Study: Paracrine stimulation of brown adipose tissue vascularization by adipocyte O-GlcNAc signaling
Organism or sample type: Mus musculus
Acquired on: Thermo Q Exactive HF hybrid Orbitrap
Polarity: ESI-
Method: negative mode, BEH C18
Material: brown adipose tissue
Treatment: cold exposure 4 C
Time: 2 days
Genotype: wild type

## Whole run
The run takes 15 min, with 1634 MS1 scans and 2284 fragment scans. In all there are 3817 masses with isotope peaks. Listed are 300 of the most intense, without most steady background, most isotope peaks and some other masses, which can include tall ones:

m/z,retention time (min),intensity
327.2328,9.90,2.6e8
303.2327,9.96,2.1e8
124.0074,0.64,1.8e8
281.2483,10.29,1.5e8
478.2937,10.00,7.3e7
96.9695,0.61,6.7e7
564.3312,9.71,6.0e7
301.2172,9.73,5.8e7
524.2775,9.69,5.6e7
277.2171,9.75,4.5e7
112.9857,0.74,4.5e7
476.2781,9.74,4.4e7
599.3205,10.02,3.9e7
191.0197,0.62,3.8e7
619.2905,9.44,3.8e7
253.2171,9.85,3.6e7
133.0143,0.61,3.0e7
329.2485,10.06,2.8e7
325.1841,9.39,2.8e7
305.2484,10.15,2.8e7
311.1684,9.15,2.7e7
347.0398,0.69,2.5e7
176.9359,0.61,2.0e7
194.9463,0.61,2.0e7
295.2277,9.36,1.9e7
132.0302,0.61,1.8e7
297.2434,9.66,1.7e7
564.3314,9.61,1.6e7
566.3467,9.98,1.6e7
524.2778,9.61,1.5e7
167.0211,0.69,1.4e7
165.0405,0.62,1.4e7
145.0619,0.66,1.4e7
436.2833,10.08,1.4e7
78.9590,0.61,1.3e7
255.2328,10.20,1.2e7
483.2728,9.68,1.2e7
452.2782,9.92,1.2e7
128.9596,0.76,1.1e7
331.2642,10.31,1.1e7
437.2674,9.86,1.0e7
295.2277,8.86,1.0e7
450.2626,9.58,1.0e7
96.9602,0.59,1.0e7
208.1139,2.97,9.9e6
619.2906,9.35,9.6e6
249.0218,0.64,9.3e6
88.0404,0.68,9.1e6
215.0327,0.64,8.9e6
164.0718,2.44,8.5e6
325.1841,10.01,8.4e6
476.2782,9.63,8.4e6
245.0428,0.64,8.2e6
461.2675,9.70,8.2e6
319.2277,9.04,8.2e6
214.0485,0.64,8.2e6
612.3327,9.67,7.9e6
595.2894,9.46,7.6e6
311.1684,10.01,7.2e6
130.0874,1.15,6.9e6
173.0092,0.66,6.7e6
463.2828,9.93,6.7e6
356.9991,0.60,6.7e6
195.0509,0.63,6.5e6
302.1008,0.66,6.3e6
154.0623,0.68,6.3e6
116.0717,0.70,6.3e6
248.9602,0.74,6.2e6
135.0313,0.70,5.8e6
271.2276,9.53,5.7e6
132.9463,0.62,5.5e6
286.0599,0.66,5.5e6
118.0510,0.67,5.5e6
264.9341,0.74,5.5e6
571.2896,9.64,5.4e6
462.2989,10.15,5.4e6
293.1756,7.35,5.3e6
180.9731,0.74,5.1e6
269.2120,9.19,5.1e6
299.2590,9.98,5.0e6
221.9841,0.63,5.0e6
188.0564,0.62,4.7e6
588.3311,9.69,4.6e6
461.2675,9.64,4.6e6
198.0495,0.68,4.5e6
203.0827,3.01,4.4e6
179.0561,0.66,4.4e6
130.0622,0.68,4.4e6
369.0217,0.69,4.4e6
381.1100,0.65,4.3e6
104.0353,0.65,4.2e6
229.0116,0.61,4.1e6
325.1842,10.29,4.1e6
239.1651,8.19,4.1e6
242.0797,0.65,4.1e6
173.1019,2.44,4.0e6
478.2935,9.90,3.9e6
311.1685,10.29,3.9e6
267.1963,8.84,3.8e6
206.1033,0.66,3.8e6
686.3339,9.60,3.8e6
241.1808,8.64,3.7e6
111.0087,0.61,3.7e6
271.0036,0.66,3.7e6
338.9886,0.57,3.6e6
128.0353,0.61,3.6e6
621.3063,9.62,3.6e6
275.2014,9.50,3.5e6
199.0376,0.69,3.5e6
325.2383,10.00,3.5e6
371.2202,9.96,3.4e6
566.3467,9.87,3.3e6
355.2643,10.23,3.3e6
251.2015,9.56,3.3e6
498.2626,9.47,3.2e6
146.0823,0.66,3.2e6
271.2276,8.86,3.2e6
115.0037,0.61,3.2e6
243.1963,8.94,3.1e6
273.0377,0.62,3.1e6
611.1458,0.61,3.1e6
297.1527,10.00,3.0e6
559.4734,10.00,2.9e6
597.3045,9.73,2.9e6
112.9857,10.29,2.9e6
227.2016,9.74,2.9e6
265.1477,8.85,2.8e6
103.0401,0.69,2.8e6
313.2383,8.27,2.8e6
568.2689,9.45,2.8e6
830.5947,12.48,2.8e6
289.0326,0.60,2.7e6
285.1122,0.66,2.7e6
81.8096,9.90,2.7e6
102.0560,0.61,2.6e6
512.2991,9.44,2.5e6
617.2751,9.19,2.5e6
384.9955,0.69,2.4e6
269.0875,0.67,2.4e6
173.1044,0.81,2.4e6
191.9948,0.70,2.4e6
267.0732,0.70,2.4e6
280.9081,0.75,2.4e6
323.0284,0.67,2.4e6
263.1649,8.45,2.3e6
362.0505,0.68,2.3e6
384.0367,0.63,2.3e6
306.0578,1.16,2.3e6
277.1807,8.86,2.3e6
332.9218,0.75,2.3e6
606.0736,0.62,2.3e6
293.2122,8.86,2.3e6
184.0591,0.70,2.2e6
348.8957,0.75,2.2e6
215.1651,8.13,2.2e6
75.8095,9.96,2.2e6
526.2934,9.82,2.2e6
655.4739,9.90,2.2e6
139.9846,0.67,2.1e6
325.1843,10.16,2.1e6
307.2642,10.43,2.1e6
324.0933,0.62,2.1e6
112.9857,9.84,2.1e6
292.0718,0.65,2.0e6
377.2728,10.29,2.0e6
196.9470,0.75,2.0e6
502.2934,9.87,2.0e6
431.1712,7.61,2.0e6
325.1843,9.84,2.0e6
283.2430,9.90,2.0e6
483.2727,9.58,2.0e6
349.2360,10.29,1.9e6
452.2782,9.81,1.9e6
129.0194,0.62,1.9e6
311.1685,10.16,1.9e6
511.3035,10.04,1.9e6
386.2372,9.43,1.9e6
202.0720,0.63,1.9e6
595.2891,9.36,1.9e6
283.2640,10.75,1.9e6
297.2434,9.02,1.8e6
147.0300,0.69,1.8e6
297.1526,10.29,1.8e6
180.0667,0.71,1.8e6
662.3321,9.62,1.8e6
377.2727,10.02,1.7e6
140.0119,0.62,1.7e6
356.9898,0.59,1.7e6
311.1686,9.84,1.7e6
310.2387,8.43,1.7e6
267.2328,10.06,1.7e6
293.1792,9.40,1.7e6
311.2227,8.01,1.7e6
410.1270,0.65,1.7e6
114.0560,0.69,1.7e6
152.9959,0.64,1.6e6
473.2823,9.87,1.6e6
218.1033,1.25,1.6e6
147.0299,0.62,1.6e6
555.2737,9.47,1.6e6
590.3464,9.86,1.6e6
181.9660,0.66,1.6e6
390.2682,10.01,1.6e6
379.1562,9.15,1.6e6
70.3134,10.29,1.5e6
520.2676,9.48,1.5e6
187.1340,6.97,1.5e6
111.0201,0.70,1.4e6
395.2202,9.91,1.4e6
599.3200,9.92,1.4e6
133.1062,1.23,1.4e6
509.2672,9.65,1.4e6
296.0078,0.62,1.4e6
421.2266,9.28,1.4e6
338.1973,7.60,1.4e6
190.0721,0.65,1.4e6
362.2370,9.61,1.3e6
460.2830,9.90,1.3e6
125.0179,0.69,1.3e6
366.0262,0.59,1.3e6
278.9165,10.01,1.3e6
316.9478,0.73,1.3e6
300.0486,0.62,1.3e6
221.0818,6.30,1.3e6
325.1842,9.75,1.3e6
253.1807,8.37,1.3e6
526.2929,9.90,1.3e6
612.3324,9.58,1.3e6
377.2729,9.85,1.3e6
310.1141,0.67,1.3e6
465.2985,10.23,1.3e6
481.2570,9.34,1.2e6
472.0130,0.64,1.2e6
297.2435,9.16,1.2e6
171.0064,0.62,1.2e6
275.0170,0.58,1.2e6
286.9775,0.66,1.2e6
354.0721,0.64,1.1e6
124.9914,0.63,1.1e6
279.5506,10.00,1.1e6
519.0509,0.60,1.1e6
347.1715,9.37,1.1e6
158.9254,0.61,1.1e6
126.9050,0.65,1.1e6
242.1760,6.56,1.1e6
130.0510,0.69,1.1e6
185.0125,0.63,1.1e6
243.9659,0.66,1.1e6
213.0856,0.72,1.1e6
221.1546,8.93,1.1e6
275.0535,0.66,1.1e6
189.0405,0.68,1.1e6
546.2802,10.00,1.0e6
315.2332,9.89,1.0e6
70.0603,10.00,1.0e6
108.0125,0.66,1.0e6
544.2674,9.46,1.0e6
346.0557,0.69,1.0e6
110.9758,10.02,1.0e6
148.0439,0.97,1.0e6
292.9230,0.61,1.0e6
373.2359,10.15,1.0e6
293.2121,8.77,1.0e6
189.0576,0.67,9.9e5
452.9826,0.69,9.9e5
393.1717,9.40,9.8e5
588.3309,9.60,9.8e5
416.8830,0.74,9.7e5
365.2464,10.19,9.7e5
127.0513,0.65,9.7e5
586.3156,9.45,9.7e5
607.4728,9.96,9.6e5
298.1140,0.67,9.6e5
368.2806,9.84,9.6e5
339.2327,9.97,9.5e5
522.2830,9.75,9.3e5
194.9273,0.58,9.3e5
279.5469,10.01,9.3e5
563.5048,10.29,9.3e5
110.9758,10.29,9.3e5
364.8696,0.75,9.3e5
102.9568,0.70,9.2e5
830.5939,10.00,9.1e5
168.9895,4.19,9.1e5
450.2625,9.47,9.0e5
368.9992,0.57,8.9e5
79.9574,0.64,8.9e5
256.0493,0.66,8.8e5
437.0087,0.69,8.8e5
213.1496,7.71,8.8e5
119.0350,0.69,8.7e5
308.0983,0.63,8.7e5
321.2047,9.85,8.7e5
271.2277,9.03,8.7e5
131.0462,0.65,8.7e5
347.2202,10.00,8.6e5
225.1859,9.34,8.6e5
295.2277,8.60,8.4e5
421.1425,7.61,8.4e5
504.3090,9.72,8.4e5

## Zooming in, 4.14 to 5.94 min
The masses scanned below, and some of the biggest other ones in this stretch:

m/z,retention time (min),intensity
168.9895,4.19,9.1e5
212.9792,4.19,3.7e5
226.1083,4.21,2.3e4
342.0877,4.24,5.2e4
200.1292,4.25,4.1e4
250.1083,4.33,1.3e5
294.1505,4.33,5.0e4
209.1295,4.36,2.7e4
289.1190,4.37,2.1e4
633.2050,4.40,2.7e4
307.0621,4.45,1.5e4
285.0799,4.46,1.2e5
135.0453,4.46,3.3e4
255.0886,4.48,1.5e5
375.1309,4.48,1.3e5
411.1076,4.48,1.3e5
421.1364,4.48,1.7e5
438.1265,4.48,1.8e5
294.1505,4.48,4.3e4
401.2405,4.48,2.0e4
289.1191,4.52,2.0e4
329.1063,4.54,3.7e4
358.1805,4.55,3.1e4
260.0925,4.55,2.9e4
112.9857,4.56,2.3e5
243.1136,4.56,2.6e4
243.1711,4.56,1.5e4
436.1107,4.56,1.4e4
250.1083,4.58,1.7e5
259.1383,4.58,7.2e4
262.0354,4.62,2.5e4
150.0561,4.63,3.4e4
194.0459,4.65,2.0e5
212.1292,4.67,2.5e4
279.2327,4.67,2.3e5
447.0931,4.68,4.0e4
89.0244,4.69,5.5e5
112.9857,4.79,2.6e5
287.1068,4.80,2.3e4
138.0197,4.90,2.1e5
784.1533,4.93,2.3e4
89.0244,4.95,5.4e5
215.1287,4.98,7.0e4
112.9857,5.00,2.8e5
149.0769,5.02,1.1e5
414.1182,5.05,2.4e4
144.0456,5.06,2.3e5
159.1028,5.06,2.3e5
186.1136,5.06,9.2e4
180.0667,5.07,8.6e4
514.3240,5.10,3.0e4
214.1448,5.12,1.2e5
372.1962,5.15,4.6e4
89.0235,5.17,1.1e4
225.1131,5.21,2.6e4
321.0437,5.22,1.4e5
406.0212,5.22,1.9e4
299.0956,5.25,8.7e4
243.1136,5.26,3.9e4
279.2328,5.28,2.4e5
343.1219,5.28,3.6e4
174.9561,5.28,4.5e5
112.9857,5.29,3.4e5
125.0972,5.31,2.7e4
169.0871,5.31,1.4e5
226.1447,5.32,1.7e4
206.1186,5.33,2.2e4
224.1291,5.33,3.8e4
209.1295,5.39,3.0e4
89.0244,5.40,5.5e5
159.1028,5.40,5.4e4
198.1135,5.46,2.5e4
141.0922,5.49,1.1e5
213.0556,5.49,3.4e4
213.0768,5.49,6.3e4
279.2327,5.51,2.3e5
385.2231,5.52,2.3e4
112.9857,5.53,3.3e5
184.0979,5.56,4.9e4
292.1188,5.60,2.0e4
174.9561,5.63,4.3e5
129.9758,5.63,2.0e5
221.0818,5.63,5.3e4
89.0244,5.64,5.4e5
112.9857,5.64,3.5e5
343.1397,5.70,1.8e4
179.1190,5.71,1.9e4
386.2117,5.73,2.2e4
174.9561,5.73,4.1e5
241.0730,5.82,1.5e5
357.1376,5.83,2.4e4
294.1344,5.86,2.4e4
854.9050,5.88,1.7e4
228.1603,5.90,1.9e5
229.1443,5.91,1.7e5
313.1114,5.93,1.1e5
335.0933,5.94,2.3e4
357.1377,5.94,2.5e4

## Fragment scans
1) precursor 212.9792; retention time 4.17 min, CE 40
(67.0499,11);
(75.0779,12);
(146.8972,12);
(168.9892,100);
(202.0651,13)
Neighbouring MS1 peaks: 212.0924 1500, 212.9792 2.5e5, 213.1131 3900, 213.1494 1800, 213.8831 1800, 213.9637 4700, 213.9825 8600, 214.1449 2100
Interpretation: PFBA, O=C(O)C(F)(F)C(F)(F)C(F)(F)F; C4HF7O2, [M-H]-. No standard was run. Confidence 0.90. Class: Alkyl halides.
Peak formulas, by exact mass:
- 168.9892 C3F7-
Possible structures for C4HF7O2 [M-H]- (probability):
- PFBA, O=C(O)C(F)(F)C(F)(F)C(F)(F)F (0.90)
- other (0.10)

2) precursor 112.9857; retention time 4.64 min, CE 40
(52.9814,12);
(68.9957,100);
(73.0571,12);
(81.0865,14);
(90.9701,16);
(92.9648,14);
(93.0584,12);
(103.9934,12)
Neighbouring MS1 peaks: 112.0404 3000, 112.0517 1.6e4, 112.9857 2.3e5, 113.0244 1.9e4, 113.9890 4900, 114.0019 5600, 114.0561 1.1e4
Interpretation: C2F3O2-; most likely C2HF3O2 as [M-H]-. No structure assigned. Confidence 0.98. Class: Carboxylic acids and derivatives.
Peak formulas, by exact mass:
- 68.9957 CF3-
Possible structures for C2HF3O2 [M-H]- (probability):
- Trifluoroacetic acid, O=C(O)C(F)(F)F (0.50)
- 2,2-difluoro-2-hydroxyacetyl fluoride, O=C(F)C(O)(F)F (0.12)
- 3,3,4-trifluorodioxetane, FC1OOC1(F)F (0.05)
- other (0.33)

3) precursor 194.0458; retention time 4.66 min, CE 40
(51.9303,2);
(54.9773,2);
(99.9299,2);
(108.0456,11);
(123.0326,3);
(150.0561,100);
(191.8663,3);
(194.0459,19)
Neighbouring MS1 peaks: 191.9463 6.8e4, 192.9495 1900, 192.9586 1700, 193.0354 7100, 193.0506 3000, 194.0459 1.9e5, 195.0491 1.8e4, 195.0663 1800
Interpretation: C9H8NO4-; most likely C9H9NO4 as [M-H]-. No structure assigned. Confidence 0.97.
Peak formulas, by exact mass:
- 194.0459 precursor
- 150.0561 C8H8NO2-
- 108.0456 C6H6NO-
Possible structures for C9H9NO4 [M-H]- (probability):
- N-Acetyl Mesalazine, CC(=O)Nc1ccc(O)c(C(=O)O)c1 (0.21)
- other (0.79)

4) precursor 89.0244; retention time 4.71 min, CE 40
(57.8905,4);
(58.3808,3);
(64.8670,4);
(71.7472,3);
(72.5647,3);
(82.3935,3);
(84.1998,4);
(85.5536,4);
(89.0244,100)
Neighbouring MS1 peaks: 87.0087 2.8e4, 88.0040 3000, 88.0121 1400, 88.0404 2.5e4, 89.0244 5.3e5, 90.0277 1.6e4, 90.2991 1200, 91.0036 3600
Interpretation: Ion formula probably C3H5O3-. This scan alone may not settle the call.

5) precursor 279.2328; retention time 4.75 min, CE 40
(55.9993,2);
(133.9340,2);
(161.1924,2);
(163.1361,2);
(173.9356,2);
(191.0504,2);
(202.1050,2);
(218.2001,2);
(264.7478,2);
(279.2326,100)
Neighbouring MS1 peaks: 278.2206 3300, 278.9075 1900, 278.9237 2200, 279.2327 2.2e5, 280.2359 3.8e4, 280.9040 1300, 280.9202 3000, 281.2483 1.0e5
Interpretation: Ion formula probably C18H31O2-.

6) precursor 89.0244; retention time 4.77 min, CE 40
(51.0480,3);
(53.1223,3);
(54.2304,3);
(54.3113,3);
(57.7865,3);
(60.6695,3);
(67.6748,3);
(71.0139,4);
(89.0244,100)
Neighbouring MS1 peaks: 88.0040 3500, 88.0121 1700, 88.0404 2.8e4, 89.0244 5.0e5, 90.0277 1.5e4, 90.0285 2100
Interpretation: Ion formula probably C3H5O3-.

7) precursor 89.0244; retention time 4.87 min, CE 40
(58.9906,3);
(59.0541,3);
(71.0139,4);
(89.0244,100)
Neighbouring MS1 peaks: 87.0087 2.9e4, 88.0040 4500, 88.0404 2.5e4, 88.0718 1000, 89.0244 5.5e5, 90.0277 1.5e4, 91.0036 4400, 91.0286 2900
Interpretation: C3H5O3-; most likely C3H6O3 as [M-H]-. No structure assigned.

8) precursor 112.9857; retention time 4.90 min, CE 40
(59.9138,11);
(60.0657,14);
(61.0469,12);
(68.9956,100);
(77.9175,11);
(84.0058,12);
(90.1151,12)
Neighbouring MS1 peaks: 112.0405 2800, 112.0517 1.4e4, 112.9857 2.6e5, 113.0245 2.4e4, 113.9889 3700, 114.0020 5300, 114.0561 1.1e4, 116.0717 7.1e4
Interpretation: C2F3O2-; most likely C2HF3O2 as [M-H]-. No structure assigned. Confidence 0.97. Class: Carboxylic acids and derivatives.
Peak formulas, by exact mass:
- 68.9956 CF3-
Possible structures for C2HF3O2 [M-H]- (probability):
- Trifluoroacetic acid, O=C(O)C(F)(F)F (0.50)
- 2,2-difluoro-2-hydroxyacetyl fluoride, O=C(F)C(O)(F)F (0.12)
- 3,3,4-trifluorodioxetane, FC1OOC1(F)F (0.05)
- other (0.33)

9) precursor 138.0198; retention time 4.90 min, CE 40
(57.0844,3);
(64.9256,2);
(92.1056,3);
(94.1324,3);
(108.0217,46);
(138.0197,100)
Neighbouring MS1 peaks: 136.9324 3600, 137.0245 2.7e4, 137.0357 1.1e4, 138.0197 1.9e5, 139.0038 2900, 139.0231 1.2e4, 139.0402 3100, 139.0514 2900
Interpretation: C6H4NO3-; most likely C6H5NO3 as [M-H]-. No structure assigned.

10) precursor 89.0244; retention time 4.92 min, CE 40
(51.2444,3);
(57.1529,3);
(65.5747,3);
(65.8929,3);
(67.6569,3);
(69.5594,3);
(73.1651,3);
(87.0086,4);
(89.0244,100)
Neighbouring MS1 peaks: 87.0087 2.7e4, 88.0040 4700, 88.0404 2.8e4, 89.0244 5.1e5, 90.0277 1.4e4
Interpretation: The ion is C3H5O3-. This scan alone may not settle the call.

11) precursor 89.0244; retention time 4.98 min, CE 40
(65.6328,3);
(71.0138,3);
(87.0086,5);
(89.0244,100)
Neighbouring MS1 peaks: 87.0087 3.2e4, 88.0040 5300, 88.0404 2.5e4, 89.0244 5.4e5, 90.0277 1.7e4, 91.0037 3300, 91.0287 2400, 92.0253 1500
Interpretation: The ion is C3H5O3-. This scan alone may not settle the call.

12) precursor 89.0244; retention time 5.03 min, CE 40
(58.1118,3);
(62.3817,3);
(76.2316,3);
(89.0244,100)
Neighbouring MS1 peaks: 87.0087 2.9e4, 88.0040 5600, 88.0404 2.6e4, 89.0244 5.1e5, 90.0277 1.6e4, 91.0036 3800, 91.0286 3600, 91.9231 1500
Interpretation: The ion is C3H5O3-. This scan alone may not settle the call.

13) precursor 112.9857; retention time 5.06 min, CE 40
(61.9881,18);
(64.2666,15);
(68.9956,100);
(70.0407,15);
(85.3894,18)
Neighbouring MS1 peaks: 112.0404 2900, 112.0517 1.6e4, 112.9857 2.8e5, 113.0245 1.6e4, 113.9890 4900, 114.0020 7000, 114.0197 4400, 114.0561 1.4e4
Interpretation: The ion is C2F3O2-. Confidence 0.98. Class: Carboxylic acids and derivatives.
Peak formulas, by exact mass:
- 68.9956 CF3-

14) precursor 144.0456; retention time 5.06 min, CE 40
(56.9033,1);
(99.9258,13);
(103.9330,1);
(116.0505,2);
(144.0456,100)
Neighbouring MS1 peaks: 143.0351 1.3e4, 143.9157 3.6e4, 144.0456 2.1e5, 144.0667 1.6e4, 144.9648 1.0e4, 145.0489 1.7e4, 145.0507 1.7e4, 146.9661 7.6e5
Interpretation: C9H6NO-; most likely C9H7NO as [M-H]-. No structure assigned.

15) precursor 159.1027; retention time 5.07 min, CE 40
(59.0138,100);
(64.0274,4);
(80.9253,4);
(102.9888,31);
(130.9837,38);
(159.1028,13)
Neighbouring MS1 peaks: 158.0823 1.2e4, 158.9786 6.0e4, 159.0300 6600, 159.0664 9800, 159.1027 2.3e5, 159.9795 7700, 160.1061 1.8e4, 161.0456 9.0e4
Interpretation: C8H15O3-; most likely C8H16O3 as [M-H]-. No structure assigned. Confidence 0.88.
Peak formulas, by exact mass:
- 159.1028 precursor
- 59.0138 C2H3O2-
Possible structures for C8H16O3 [M-H]- (probability):
- 3-Hydroxyoctanoic acid, CCCCCC(O)CC(=O)O (0.29)
- 3-hydroxy-isoheptanoic acid, CC(C)CCC(O)CC(=O)O (0.12)
- other (0.59)

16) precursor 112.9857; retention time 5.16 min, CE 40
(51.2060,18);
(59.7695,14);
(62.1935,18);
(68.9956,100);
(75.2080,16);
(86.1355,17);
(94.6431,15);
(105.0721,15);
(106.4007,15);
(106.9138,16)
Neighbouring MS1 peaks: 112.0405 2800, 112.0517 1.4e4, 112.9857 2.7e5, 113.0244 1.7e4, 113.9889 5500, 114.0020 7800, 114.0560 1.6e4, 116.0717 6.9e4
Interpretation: [M-H]- of C2HF3O2; best candidate, uncertain: Trifluoroacetic acid, O=C(O)C(F)(F)F. Some main peaks are unassigned, so the spectrum may be mixed.

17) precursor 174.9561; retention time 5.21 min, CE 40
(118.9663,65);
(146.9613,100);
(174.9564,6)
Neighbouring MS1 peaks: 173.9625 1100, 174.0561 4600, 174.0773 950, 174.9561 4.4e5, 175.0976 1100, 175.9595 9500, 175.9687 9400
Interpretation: Reads as calcium adduct ion (CaC3H3O6-). Confidence 0.89.

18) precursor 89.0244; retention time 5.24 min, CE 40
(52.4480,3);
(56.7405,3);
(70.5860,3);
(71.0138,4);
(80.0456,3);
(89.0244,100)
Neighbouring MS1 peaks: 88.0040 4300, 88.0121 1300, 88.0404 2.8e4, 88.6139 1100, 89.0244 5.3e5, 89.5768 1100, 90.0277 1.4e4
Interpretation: The ion is C3H5O3-. This scan alone may not settle the call.

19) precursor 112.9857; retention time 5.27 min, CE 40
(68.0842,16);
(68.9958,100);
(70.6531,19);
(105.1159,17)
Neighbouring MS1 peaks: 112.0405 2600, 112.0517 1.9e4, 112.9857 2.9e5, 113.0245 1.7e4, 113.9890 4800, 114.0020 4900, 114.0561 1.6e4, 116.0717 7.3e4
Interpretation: [M-H]- of C2HF3O2; best candidate, uncertain: Trifluoroacetic acid, O=C(O)C(F)(F)F. Confidence 0.54. Class: Carboxylic acids and derivatives.
Peak formulas, by exact mass:
- 68.9958 CF3-
Possible structures for C2HF3O2 [M-H]- (probability):
- Trifluoroacetic acid, O=C(O)C(F)(F)F (0.54)
- 2,2-difluoro-2-hydroxyacetyl fluoride, O=C(F)C(O)(F)F (0.13)
- 3,3,4-trifluorodioxetane, FC1OOC1(F)F (0.05)
- other (0.28)

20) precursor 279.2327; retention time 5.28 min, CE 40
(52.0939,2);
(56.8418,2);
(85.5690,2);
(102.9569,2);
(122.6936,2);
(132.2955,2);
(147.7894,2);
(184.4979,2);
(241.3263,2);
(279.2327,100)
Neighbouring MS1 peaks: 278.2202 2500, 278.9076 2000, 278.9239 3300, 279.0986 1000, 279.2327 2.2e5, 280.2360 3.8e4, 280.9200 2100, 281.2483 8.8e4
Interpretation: Ion formula probably C18H31O2-. This scan alone may not settle the call.

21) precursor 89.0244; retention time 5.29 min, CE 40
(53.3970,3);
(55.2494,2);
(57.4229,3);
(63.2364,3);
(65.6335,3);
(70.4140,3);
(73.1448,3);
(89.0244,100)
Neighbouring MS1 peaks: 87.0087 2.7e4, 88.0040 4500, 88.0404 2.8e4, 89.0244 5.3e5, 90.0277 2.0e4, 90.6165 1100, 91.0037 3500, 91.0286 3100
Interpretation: The ion is C3H5O3-. This scan alone may not settle the call.

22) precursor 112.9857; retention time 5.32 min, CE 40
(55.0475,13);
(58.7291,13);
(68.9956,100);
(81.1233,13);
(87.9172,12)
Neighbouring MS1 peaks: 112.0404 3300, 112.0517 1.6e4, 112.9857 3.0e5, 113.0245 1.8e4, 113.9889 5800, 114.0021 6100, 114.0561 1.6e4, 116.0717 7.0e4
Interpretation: [M-H]- of C2HF3O2; best candidate, uncertain: Trifluoroacetic acid, O=C(O)C(F)(F)F. Confidence 0.60. Class: Carboxylic acids and derivatives.
Peak formulas, by exact mass:
- 68.9956 CF3-
Possible structures for C2HF3O2 [M-H]- (probability):
- Trifluoroacetic acid, O=C(O)C(F)(F)F (0.60)
- 2,2-difluoro-2-hydroxyacetyl fluoride, O=C(F)C(O)(F)F (0.11)
- 3,3,4-trifluorodioxetane, FC1OOC1(F)F (0.05)
- other (0.24)

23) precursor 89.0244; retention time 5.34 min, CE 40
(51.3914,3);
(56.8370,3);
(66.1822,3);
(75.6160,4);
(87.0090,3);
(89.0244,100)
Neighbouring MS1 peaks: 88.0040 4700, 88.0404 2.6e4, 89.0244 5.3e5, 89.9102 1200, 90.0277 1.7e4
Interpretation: The ion is C3H5O3-. This scan alone may not settle the call.

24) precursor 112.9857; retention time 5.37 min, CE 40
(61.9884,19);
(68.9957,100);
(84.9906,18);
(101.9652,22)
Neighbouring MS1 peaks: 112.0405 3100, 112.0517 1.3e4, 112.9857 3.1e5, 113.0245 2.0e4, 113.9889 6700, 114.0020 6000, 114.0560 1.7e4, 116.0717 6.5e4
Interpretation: The ion is C2F3O2-. Confidence 1.00. Class: Carboxylic acids and derivatives.
Peak formulas, by exact mass:
- 84.9906 CF3O-
- 68.9957 CF3-

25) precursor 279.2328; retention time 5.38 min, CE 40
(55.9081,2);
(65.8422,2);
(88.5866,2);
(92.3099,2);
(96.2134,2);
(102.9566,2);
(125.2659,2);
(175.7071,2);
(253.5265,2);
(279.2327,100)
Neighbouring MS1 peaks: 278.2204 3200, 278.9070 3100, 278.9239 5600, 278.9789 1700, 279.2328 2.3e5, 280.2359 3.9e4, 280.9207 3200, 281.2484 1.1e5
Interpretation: Ion formula probably C18H31O2-. This scan alone may not settle the call.

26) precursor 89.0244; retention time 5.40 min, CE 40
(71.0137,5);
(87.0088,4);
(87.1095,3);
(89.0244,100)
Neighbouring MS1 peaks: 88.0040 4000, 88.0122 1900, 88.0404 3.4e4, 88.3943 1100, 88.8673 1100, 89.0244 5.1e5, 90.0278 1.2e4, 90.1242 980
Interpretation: C3H5O3-; most likely C3H6O3 as [M-H]-. No structure assigned.

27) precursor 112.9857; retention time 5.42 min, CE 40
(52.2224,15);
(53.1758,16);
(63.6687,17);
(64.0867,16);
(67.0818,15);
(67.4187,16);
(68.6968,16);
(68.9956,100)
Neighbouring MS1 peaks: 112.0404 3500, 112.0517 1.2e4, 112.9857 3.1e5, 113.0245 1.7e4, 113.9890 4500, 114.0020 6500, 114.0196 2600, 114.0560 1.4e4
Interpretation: [M-H]- of C2HF3O2; best candidate, uncertain: Trifluoroacetic acid, O=C(O)C(F)(F)F. Some main peaks are unassigned, so the spectrum may be mixed.

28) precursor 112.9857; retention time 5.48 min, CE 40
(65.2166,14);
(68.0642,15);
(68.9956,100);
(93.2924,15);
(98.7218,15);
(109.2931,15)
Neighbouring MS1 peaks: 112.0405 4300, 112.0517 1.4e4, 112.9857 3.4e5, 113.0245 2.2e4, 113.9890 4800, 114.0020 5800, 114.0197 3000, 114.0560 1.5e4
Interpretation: [M-H]- of C2HF3O2, probably Trifluoroacetic acid, O=C(O)C(F)(F)F. Confidence 0.77. Class: Carboxylic acids and derivatives. This scan alone may not settle the call.
Peak formulas, by exact mass:
- 68.9956 CF3-
Possible structures for C2HF3O2 [M-H]- (probability):
- Trifluoroacetic acid, O=C(O)C(F)(F)F (0.77)
- other (0.23)

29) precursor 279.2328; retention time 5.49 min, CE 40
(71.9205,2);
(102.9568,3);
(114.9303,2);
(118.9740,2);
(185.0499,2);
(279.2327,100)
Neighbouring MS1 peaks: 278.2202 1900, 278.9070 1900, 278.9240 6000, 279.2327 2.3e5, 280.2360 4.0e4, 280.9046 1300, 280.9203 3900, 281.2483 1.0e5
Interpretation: Ion formula probably C18H31O2-.

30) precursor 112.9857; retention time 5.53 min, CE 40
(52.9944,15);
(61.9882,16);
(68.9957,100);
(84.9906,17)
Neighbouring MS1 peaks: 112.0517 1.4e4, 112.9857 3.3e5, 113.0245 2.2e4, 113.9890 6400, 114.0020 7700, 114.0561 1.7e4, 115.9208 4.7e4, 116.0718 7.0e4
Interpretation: The ion is C2F3O2-. Confidence 0.97.
Peak formulas, by exact mass:
- 84.9906 CF3O-
- 68.9957 CF3-

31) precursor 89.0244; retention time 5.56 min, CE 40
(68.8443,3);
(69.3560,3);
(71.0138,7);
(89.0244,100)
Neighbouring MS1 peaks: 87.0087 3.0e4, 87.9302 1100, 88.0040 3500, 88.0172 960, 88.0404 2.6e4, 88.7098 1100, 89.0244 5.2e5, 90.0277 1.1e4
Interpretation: C3H5O3-; most likely C3H6O3 as [M-H]-. No structure assigned. This scan alone may not settle the call. Confidence 0.78.
Peak formulas, by exact mass:
- 89.0244 precursor
- 71.0138 C3H3O2-
Possible structures for C3H6O3 [M-H]- (probability):
- Glyceraldehyde, O=CC(O)CO (0.25)
- Dihydroxyacetone, O=C(CO)CO (0.07)
- 1,1-dihydroxypropan-2-one, CC(=O)C(O)O (0.07)
- Methoxyacetic acid, COCC(=O)O (0.06)
- Lactic acid, CC(O)C(=O)O (0.06)
- other (0.49)

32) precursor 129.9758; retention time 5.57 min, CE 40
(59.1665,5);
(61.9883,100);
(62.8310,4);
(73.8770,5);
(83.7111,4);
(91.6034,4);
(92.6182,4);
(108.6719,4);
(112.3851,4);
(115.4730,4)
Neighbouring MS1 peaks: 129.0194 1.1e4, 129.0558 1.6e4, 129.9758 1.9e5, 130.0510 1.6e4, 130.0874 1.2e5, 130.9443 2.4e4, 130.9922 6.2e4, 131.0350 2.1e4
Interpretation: Likely inorganic or metal-containing ion. This scan alone may not settle the call. Confidence 0.78.

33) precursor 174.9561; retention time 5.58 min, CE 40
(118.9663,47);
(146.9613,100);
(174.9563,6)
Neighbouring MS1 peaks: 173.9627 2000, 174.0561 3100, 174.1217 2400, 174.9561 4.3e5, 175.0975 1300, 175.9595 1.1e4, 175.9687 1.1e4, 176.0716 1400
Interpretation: Reads as calcium adduct ion (CaC3H3O6-). Confidence 0.89.

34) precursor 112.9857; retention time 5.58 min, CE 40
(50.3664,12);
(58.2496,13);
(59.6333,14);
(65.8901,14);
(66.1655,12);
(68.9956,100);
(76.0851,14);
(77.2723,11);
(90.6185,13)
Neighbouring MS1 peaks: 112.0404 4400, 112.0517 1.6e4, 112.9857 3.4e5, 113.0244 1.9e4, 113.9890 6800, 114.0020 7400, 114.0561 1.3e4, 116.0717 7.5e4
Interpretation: [M-H]- of C2HF3O2; best candidate, uncertain: Trifluoroacetic acid, O=C(O)C(F)(F)F.

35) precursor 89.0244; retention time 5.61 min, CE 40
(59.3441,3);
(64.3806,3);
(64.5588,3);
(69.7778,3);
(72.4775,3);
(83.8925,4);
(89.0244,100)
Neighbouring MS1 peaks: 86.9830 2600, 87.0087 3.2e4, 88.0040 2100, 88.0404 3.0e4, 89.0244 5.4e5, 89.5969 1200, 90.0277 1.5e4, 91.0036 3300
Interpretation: The ion is C3H5O3-. This scan alone may not settle the call.

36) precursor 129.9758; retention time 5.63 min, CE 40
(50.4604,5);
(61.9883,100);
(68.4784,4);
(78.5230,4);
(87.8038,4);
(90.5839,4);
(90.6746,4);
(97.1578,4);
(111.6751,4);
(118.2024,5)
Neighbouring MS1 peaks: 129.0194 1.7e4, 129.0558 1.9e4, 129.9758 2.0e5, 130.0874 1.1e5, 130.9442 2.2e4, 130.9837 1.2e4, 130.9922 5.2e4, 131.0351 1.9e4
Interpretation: Likely inorganic or metal-containing ion. This scan alone may not settle the call. Confidence 0.78.

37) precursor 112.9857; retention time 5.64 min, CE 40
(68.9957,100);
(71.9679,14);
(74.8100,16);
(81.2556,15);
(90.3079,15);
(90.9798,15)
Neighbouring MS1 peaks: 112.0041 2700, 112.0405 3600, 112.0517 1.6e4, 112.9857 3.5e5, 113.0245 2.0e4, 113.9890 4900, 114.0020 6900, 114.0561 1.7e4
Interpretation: [M-H]- of C2HF3O2; best candidate, uncertain: Trifluoroacetic acid, O=C(O)C(F)(F)F. Confidence 0.60. Class: Carboxylic acids and derivatives.
Peak formulas, by exact mass:
- 68.9957 CF3-
Possible structures for C2HF3O2 [M-H]- (probability):
- Trifluoroacetic acid, O=C(O)C(F)(F)F (0.60)
- 2,2-difluoro-2-hydroxyacetyl fluoride, O=C(F)C(O)(F)F (0.11)
- 3,3,4-trifluorodioxetane, FC1OOC1(F)F (0.05)
- other (0.24)

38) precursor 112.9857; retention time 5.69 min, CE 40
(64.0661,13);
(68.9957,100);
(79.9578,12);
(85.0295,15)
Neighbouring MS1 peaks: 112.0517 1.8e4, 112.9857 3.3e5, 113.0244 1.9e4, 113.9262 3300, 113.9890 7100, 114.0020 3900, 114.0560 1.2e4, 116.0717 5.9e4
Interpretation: C2F3O2-; most likely C2HF3O2 as [M-H]-. No structure assigned. Confidence 0.97. Class: Carboxylic acids and derivatives.
Peak formulas, by exact mass:
- 68.9957 CF3-
Possible structures for C2HF3O2 [M-H]- (probability):
- Trifluoroacetic acid, O=C(O)C(F)(F)F (0.30)
- 2,2-difluoro-2-hydroxyacetyl fluoride, O=C(F)C(O)(F)F (0.06)
- other (0.64)

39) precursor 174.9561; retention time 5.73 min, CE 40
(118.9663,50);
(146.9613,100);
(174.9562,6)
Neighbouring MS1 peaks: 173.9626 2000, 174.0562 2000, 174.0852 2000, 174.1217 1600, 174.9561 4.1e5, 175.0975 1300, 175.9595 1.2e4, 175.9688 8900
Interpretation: Reads as calcium adduct ion (CaC3H3O6-). This scan alone may not settle the call. Confidence 0.87.

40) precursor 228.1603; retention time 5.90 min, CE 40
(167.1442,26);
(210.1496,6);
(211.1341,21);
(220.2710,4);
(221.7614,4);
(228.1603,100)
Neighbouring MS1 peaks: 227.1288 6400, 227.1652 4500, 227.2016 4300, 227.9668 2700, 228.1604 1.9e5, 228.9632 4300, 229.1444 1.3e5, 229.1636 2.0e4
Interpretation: C12H22NO3-; most likely C12H23NO3 as [M-H]-. No structure assigned. Confidence 0.98. Class: Fatty Acyls.
Peak formulas, by exact mass:
- 228.1603 precursor
- 211.1341 C12H19O3-
- 210.1496 C12H20NO2-
- 167.1442 C11H19O-
Possible structures for C12H23NO3 [M-H]- (probability):
- 12-amino-12-oxododecanoic acid, NC(=O)CCCCCCCCCCC(=O)O (in silico) (0.12)
- other (0.88)

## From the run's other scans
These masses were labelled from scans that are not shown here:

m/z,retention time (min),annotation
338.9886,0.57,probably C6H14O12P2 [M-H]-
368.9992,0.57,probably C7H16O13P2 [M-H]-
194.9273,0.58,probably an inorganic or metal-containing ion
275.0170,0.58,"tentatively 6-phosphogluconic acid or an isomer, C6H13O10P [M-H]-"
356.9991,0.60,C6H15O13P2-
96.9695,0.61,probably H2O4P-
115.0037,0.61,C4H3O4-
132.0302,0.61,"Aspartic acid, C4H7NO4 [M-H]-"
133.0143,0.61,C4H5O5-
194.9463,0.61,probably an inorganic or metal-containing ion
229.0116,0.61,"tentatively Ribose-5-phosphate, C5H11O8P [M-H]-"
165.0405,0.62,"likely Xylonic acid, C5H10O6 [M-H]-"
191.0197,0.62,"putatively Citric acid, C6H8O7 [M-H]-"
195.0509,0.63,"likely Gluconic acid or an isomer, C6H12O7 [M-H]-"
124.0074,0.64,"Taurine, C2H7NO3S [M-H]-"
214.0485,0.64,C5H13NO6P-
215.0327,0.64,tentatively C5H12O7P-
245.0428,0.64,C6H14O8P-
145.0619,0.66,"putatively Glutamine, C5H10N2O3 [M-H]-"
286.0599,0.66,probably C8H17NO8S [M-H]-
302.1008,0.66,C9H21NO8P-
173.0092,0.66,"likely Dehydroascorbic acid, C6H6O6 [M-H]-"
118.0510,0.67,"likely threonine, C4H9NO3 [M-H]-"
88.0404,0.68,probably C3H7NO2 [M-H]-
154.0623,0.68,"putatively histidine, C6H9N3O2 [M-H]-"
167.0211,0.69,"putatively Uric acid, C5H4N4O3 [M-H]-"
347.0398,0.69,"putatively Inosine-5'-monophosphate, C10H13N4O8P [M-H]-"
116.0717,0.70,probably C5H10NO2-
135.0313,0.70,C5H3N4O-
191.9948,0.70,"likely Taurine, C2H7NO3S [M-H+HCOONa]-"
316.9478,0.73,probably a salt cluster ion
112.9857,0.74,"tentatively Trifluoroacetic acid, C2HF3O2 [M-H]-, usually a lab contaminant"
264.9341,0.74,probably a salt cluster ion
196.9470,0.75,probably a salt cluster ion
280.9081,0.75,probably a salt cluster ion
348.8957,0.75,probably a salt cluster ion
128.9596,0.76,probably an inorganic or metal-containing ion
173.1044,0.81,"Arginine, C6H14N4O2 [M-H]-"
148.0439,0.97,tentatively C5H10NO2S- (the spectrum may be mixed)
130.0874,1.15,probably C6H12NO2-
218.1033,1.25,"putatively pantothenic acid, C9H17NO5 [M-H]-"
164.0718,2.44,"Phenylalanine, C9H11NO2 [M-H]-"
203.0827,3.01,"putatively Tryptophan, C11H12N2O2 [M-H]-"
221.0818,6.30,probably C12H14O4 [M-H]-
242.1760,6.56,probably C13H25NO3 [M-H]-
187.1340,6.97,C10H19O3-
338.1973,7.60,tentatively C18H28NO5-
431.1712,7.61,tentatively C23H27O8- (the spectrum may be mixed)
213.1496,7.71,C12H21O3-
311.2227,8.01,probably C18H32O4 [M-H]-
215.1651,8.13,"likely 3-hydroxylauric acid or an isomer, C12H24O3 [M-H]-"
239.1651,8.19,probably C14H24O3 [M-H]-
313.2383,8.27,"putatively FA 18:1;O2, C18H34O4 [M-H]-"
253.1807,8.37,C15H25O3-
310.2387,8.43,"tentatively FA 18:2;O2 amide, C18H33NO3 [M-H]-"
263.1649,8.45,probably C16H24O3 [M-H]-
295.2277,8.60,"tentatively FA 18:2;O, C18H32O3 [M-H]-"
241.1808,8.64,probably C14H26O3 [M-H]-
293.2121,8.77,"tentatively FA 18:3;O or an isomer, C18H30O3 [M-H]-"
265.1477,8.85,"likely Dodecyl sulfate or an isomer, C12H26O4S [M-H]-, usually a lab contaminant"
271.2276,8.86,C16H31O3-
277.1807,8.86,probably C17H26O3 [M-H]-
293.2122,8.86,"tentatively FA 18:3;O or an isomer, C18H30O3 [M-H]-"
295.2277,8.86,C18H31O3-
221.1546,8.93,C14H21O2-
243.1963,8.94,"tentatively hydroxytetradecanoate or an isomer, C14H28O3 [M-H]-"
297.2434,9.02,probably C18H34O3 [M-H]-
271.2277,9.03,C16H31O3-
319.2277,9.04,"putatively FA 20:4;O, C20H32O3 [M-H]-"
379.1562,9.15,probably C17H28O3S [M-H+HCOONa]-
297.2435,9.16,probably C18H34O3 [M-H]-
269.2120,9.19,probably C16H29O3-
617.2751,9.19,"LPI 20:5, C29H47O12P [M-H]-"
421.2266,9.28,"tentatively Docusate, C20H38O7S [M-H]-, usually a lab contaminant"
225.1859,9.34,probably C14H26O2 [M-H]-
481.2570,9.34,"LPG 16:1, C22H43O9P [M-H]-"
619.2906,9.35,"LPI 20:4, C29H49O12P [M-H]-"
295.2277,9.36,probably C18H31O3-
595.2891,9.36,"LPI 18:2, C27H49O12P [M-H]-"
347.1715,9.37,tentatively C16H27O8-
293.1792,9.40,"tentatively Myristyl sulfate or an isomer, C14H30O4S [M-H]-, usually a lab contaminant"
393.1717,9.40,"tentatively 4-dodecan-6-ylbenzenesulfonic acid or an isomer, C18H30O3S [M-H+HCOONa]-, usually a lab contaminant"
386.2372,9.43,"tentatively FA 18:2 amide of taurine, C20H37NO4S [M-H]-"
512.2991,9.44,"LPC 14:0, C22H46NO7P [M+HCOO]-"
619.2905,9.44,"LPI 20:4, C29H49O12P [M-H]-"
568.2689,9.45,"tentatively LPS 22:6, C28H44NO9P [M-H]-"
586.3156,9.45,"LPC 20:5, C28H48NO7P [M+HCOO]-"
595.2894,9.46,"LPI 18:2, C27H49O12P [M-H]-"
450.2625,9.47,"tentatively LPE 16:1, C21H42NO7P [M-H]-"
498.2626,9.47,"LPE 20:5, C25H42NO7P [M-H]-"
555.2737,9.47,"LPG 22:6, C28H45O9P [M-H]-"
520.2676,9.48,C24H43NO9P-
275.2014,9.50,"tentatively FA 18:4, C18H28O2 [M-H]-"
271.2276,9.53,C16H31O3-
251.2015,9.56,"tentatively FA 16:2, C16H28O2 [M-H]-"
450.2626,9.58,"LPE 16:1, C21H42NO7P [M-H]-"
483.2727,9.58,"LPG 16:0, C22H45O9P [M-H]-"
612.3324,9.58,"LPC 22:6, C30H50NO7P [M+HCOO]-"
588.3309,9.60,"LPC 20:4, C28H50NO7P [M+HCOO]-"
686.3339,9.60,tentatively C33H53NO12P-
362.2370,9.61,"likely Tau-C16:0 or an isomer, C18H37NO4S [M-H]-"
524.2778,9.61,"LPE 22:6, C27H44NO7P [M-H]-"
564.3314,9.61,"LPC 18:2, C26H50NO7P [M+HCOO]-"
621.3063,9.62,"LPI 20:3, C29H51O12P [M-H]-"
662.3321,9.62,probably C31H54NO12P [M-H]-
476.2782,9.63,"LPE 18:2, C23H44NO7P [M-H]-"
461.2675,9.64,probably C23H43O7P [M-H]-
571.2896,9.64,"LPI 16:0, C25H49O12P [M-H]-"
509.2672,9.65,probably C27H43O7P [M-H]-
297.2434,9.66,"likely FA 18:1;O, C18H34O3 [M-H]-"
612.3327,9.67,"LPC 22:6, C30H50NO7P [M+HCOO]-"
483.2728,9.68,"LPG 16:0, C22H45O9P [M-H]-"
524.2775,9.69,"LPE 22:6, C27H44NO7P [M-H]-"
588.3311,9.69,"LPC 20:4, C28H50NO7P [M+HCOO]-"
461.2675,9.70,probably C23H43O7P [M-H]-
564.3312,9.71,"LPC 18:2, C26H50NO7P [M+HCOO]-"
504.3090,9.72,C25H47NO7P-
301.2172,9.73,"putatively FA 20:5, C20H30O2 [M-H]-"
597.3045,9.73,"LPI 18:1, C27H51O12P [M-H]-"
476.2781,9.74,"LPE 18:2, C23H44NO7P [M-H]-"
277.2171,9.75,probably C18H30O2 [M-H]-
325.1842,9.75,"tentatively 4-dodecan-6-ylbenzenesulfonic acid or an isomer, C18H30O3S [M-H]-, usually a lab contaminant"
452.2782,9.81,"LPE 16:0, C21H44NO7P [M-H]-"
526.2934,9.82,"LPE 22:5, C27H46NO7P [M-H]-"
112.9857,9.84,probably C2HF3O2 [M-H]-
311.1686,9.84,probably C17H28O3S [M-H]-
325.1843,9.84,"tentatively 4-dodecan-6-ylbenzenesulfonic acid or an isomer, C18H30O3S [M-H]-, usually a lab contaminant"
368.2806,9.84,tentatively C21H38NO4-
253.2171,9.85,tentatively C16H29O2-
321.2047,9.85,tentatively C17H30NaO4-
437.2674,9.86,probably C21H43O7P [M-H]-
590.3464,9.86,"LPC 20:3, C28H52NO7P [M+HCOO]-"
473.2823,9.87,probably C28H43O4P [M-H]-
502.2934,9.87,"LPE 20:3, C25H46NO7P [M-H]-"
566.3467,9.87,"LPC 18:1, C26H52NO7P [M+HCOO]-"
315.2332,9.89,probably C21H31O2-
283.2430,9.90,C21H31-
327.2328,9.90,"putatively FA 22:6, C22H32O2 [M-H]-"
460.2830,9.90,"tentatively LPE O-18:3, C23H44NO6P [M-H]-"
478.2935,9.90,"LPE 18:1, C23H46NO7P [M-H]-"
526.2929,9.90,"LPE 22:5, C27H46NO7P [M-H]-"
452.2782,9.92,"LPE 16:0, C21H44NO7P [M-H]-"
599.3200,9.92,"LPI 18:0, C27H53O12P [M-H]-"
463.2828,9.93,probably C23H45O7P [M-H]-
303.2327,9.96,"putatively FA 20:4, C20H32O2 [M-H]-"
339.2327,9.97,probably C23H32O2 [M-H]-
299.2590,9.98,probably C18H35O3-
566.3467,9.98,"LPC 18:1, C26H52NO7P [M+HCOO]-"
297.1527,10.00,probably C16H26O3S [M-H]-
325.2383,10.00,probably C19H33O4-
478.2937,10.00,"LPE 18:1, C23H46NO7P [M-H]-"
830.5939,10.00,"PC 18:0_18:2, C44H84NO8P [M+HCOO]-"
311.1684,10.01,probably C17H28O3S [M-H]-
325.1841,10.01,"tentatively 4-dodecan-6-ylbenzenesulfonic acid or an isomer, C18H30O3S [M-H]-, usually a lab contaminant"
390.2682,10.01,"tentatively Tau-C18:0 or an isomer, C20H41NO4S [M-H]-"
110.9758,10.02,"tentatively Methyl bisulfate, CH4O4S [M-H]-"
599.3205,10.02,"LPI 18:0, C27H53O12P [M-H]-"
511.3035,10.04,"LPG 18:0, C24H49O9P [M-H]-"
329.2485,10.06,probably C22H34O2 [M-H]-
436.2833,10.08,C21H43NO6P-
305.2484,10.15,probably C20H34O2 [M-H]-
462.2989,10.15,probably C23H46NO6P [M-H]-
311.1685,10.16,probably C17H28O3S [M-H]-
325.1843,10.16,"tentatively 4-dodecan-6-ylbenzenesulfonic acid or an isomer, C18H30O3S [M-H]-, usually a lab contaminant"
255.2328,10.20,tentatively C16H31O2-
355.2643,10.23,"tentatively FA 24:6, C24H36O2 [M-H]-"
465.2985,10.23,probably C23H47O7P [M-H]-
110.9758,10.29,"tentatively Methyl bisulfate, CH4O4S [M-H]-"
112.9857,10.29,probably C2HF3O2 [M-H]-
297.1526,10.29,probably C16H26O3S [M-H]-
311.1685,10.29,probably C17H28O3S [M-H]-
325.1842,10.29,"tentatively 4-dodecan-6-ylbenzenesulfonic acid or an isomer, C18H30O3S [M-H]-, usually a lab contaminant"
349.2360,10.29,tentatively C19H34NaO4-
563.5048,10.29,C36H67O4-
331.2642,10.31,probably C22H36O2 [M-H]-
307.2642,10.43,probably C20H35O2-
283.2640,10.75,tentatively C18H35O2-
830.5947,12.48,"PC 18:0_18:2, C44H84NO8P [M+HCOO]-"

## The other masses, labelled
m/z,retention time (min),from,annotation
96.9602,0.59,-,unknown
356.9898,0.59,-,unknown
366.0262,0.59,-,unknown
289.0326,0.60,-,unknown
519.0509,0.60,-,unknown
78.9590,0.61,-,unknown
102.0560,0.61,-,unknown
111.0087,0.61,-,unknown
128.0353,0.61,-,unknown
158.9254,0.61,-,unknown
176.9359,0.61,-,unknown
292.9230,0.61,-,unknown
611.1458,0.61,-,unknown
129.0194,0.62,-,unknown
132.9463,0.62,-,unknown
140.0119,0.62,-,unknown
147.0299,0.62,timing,probably [M-H-H2O]- of the molecule that gives 165.0405 (likely Xylonic acid)
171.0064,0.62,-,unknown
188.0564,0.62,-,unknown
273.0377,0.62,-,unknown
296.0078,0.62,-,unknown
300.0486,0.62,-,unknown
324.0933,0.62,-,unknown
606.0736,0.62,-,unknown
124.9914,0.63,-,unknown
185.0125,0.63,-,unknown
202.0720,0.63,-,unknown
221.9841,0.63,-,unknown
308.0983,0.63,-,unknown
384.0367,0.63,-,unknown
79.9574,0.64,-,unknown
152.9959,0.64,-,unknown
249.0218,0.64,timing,probably [2M-H]- of the molecule that gives 124.0074 (Taurine)
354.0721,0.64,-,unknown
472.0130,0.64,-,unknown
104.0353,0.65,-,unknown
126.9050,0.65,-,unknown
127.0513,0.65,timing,probably [M-H-H2O]- of the molecule that gives 145.0619 (putatively Glutamine)
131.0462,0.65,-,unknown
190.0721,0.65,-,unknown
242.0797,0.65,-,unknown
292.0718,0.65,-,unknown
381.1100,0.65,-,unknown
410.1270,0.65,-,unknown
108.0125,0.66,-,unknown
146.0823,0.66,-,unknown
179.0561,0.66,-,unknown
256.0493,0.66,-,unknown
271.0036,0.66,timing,probably [2M+Na-2H]- of the molecule that gives 124.0074 (Taurine)
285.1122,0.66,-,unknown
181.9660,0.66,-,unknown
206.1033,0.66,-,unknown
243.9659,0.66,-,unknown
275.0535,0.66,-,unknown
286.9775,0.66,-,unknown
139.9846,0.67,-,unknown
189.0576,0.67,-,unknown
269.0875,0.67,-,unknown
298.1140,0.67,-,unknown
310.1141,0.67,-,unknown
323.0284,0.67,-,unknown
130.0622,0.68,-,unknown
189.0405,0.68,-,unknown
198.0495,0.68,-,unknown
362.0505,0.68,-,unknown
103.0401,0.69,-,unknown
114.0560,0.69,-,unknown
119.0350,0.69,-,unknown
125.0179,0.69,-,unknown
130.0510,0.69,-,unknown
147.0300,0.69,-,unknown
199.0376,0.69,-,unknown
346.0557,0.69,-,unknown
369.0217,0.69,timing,probably [M+Na-2H]- of the molecule that gives 347.0398 (putatively Inosine-5'-monophosphate)
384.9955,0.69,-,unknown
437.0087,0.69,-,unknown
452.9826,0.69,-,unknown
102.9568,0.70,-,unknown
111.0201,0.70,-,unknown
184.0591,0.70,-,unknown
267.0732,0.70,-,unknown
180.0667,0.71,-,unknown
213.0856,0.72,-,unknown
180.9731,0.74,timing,"probably [M-H+HCOONa]- of the molecule that gives 112.9857 (tentatively Trifluoroacetic acid), usually a lab contaminant"
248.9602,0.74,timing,"probably [2M+Na-2H]- of the molecule that gives 112.9857 (tentatively Trifluoroacetic acid), usually a lab contaminant"
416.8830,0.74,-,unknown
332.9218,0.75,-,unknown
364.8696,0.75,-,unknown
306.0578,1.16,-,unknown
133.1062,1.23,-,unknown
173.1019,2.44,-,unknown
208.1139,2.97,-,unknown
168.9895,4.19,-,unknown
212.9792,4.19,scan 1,"PFBA, C4HF7O2 [M-H]-, usually a lab contaminant"
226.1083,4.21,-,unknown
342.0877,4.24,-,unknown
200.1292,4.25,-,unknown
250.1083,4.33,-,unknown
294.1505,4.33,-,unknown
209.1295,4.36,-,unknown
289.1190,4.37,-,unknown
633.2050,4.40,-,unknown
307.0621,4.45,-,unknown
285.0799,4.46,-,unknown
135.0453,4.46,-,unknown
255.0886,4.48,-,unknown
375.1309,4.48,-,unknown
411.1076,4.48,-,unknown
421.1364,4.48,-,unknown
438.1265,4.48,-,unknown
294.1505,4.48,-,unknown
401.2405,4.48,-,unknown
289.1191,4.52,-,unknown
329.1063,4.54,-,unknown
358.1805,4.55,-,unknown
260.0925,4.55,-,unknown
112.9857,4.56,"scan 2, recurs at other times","probably C2HF3O2 [M-H]- (perhaps background, or a peak's tail)"
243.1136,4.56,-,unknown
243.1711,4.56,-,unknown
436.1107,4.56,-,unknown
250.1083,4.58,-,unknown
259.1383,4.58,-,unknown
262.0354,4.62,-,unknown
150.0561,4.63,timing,probably an in-source fragment of the molecule that gives 194.0459 (C9H9NO4)
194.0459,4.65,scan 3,probably C9H9NO4 [M-H]-
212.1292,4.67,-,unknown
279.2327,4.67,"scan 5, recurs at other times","tentatively C18H31O2- (perhaps background, or a peak's tail)"
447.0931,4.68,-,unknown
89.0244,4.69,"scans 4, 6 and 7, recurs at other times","probably C3H6O3 [M-H]- (perhaps background, or a peak's tail)"
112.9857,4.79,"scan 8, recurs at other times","probably C2HF3O2 [M-H]- (perhaps background, or a peak's tail)"
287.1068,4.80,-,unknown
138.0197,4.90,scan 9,probably C6H5NO3 [M-H]-
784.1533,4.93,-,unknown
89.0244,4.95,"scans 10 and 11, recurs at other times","probably C3H5O3- (perhaps background, or a peak's tail)"
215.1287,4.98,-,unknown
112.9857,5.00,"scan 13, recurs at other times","C2F3O2- (perhaps background, or a peak's tail)"
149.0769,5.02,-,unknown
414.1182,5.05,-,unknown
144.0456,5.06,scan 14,probably C9H7NO [M-H]-
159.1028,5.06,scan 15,probably C8H16O3 [M-H]-
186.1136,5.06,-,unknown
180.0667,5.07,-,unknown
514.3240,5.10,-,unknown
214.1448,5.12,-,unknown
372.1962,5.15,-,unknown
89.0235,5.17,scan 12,probably C3H5O3-
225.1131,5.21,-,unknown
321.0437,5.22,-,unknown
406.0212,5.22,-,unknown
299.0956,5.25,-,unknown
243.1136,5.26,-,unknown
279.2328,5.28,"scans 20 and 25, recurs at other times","tentatively C18H31O2- (perhaps background, or a peak's tail)"
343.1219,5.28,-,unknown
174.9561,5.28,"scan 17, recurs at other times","probably a calcium adduct ion (perhaps background, or a peak's tail)"
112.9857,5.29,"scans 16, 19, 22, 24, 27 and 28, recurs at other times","likely Trifluoroacetic acid, C2HF3O2 [M-H]-, usually a lab contaminant (perhaps background, or a peak's tail)"
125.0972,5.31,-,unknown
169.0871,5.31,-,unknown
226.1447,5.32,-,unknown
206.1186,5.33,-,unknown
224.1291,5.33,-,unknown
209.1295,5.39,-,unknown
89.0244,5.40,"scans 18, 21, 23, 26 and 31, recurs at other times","probably C3H6O3 [M-H]- (perhaps background, or a peak's tail)"
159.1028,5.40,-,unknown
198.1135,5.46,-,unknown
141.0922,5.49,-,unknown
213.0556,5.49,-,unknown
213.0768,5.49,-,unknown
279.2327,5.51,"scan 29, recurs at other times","tentatively C18H31O2- (perhaps background, or a peak's tail)"
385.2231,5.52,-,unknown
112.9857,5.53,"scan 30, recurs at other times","C2F3O2- (perhaps background, or a peak's tail)"
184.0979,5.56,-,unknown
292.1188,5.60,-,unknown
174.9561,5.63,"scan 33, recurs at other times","probably a calcium adduct ion (perhaps background, or a peak's tail)"
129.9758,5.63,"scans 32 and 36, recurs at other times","probably an inorganic or metal-containing ion (perhaps background, or a peak's tail)"
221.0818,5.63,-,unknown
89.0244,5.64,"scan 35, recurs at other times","probably C3H5O3- (perhaps background, or a peak's tail)"
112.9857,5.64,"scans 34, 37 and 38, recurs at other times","tentatively Trifluoroacetic acid, C2HF3O2 [M-H]-, usually a lab contaminant (perhaps background, or a peak's tail)"
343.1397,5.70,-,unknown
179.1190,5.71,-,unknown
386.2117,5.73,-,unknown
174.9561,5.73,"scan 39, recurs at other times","probably a calcium adduct ion (perhaps background, or a peak's tail)"
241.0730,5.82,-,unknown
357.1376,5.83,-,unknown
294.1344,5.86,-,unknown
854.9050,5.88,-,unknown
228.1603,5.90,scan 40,probably C12H23NO3 [M-H]-
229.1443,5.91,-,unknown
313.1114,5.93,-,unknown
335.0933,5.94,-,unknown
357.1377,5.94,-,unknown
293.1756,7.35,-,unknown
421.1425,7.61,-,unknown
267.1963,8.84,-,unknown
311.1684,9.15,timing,probably [M-H]- of the molecule that gives 379.1562 (C17H28O3S)
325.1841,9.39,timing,"probably [M-H]- of the molecule that gives 393.1717 (tentatively 4-dodecan-6-ylbenzenesulfonic acid or an isomer), usually a lab contaminant"
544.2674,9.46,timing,probably [M+HCOO]- of the molecule that gives 498.2626 (LPE 20:5)
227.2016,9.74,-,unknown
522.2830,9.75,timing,probably [M+HCOO]- of the molecule that gives 476.2781 (LPE 18:2)
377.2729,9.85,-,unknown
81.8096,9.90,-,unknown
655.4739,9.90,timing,probably [2M-H]- of the molecule that gives 327.2328 (putatively FA 22:6)
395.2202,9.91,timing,probably [M-H+HCOONa]- of the molecule that gives 327.2328 (putatively FA 22:6)
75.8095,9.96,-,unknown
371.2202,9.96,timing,probably [M-H+HCOONa]- of the molecule that gives 303.2327 (putatively FA 20:4)
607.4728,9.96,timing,probably [2M-H]- of the molecule that gives 303.2327 (putatively FA 20:4)
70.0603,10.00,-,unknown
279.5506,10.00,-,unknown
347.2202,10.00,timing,probably [M-H+HCOONa]- of the molecule that gives 325.2383 (C18H32O2)
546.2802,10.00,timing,probably [M-H+HCOONa]- of the molecule that gives 478.2937 (LPE 18:1)
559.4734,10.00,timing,probably [2M-H]- of the molecule that gives 325.2383 (C18H32O2)
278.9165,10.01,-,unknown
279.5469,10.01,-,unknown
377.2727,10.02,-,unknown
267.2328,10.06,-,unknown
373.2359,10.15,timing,probably [M-H+HCOONa]- of the molecule that gives 305.2484 (C20H34O2)
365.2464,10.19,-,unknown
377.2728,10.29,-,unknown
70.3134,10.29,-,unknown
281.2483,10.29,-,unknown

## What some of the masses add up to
- At 0.62 min, 2 masses probably come from one molecule, likely Xylonic acid (C5H10O6): 165.0405 [M-H]- and 147.0299 [M-H-H2O]-.
- At 0.64 min, 3 masses probably come from one molecule, Taurine (C2H7NO3S): 124.0074 [M-H]-, 249.0218 [2M-H]- and 271.0036 [2M+Na-2H]-.
- At 0.66 min, 2 masses probably come from one molecule, putatively Glutamine (C5H10N2O3): 145.0619 [M-H]- and 127.0513 [M-H-H2O]-.
- At 0.69 min, 2 masses probably come from one molecule, putatively Inosine-5'-monophosphate (C10H13N4O8P): 347.0398 [M-H]- and 369.0217 [M+Na-2H]-.
- At 0.74 min, 3 masses probably come from one molecule, tentatively Trifluoroacetic acid (C2HF3O2), usually a lab contaminant: 112.9857 [M-H]-, 180.9731 [M-H+HCOONa]- and 248.9602 [2M+Na-2H]-.
- At 4.65 min, 2 masses probably come from one molecule, C9H9NO4: 194.0459 [M-H]- and 150.0561 fragment.
- At 9.15 min, 2 masses probably come from one molecule, C17H28O3S: 379.1562 [M-H+HCOONa]- and 311.1684 [M-H]-.
- At 9.40 min, 2 masses probably come from one molecule, tentatively 4-dodecan-6-ylbenzenesulfonic acid or an isomer (C18H30O3S), usually a lab contaminant: 393.1717 [M-H+HCOONa]- and 325.1841 [M-H]-.
- At 9.47 min, 2 masses probably come from one molecule, LPE 20:5 (C25H42NO7P): 498.2626 [M-H]- and 544.2674 [M+HCOO]-.
- At 9.74 min, 2 masses probably come from one molecule, LPE 18:2 (C23H44NO7P): 476.2781 [M-H]- and 522.2830 [M+HCOO]-.
- At 9.90 min, 3 masses probably come from one molecule, putatively FA 22:6 (C22H32O2): 327.2328 [M-H]-, 395.2202 [M-H+HCOONa]- and 655.4739 [2M-H]-.
- At 9.96 min, 3 masses probably come from one molecule, putatively FA 20:4 (C20H32O2): 303.2327 [M-H]-, 371.2202 [M-H+HCOONa]- and 607.4728 [2M-H]-.
- At 10.00 min, 2 masses probably come from one molecule, LPE 18:1 (C23H46NO7P): 478.2937 [M-H]- and 546.2802 [M-H+HCOONa]-.
- At 10.00 min, 3 masses probably come from one molecule, C18H32O2: 325.2383 [M+HCOO]-, 347.2202 [M-H+HCOONa]- and 559.4734 [2M-H]-.
- At 10.15 min, 2 masses probably come from one molecule, C20H34O2: 305.2484 [M-H]- and 373.2359 [M-H+HCOONa]-.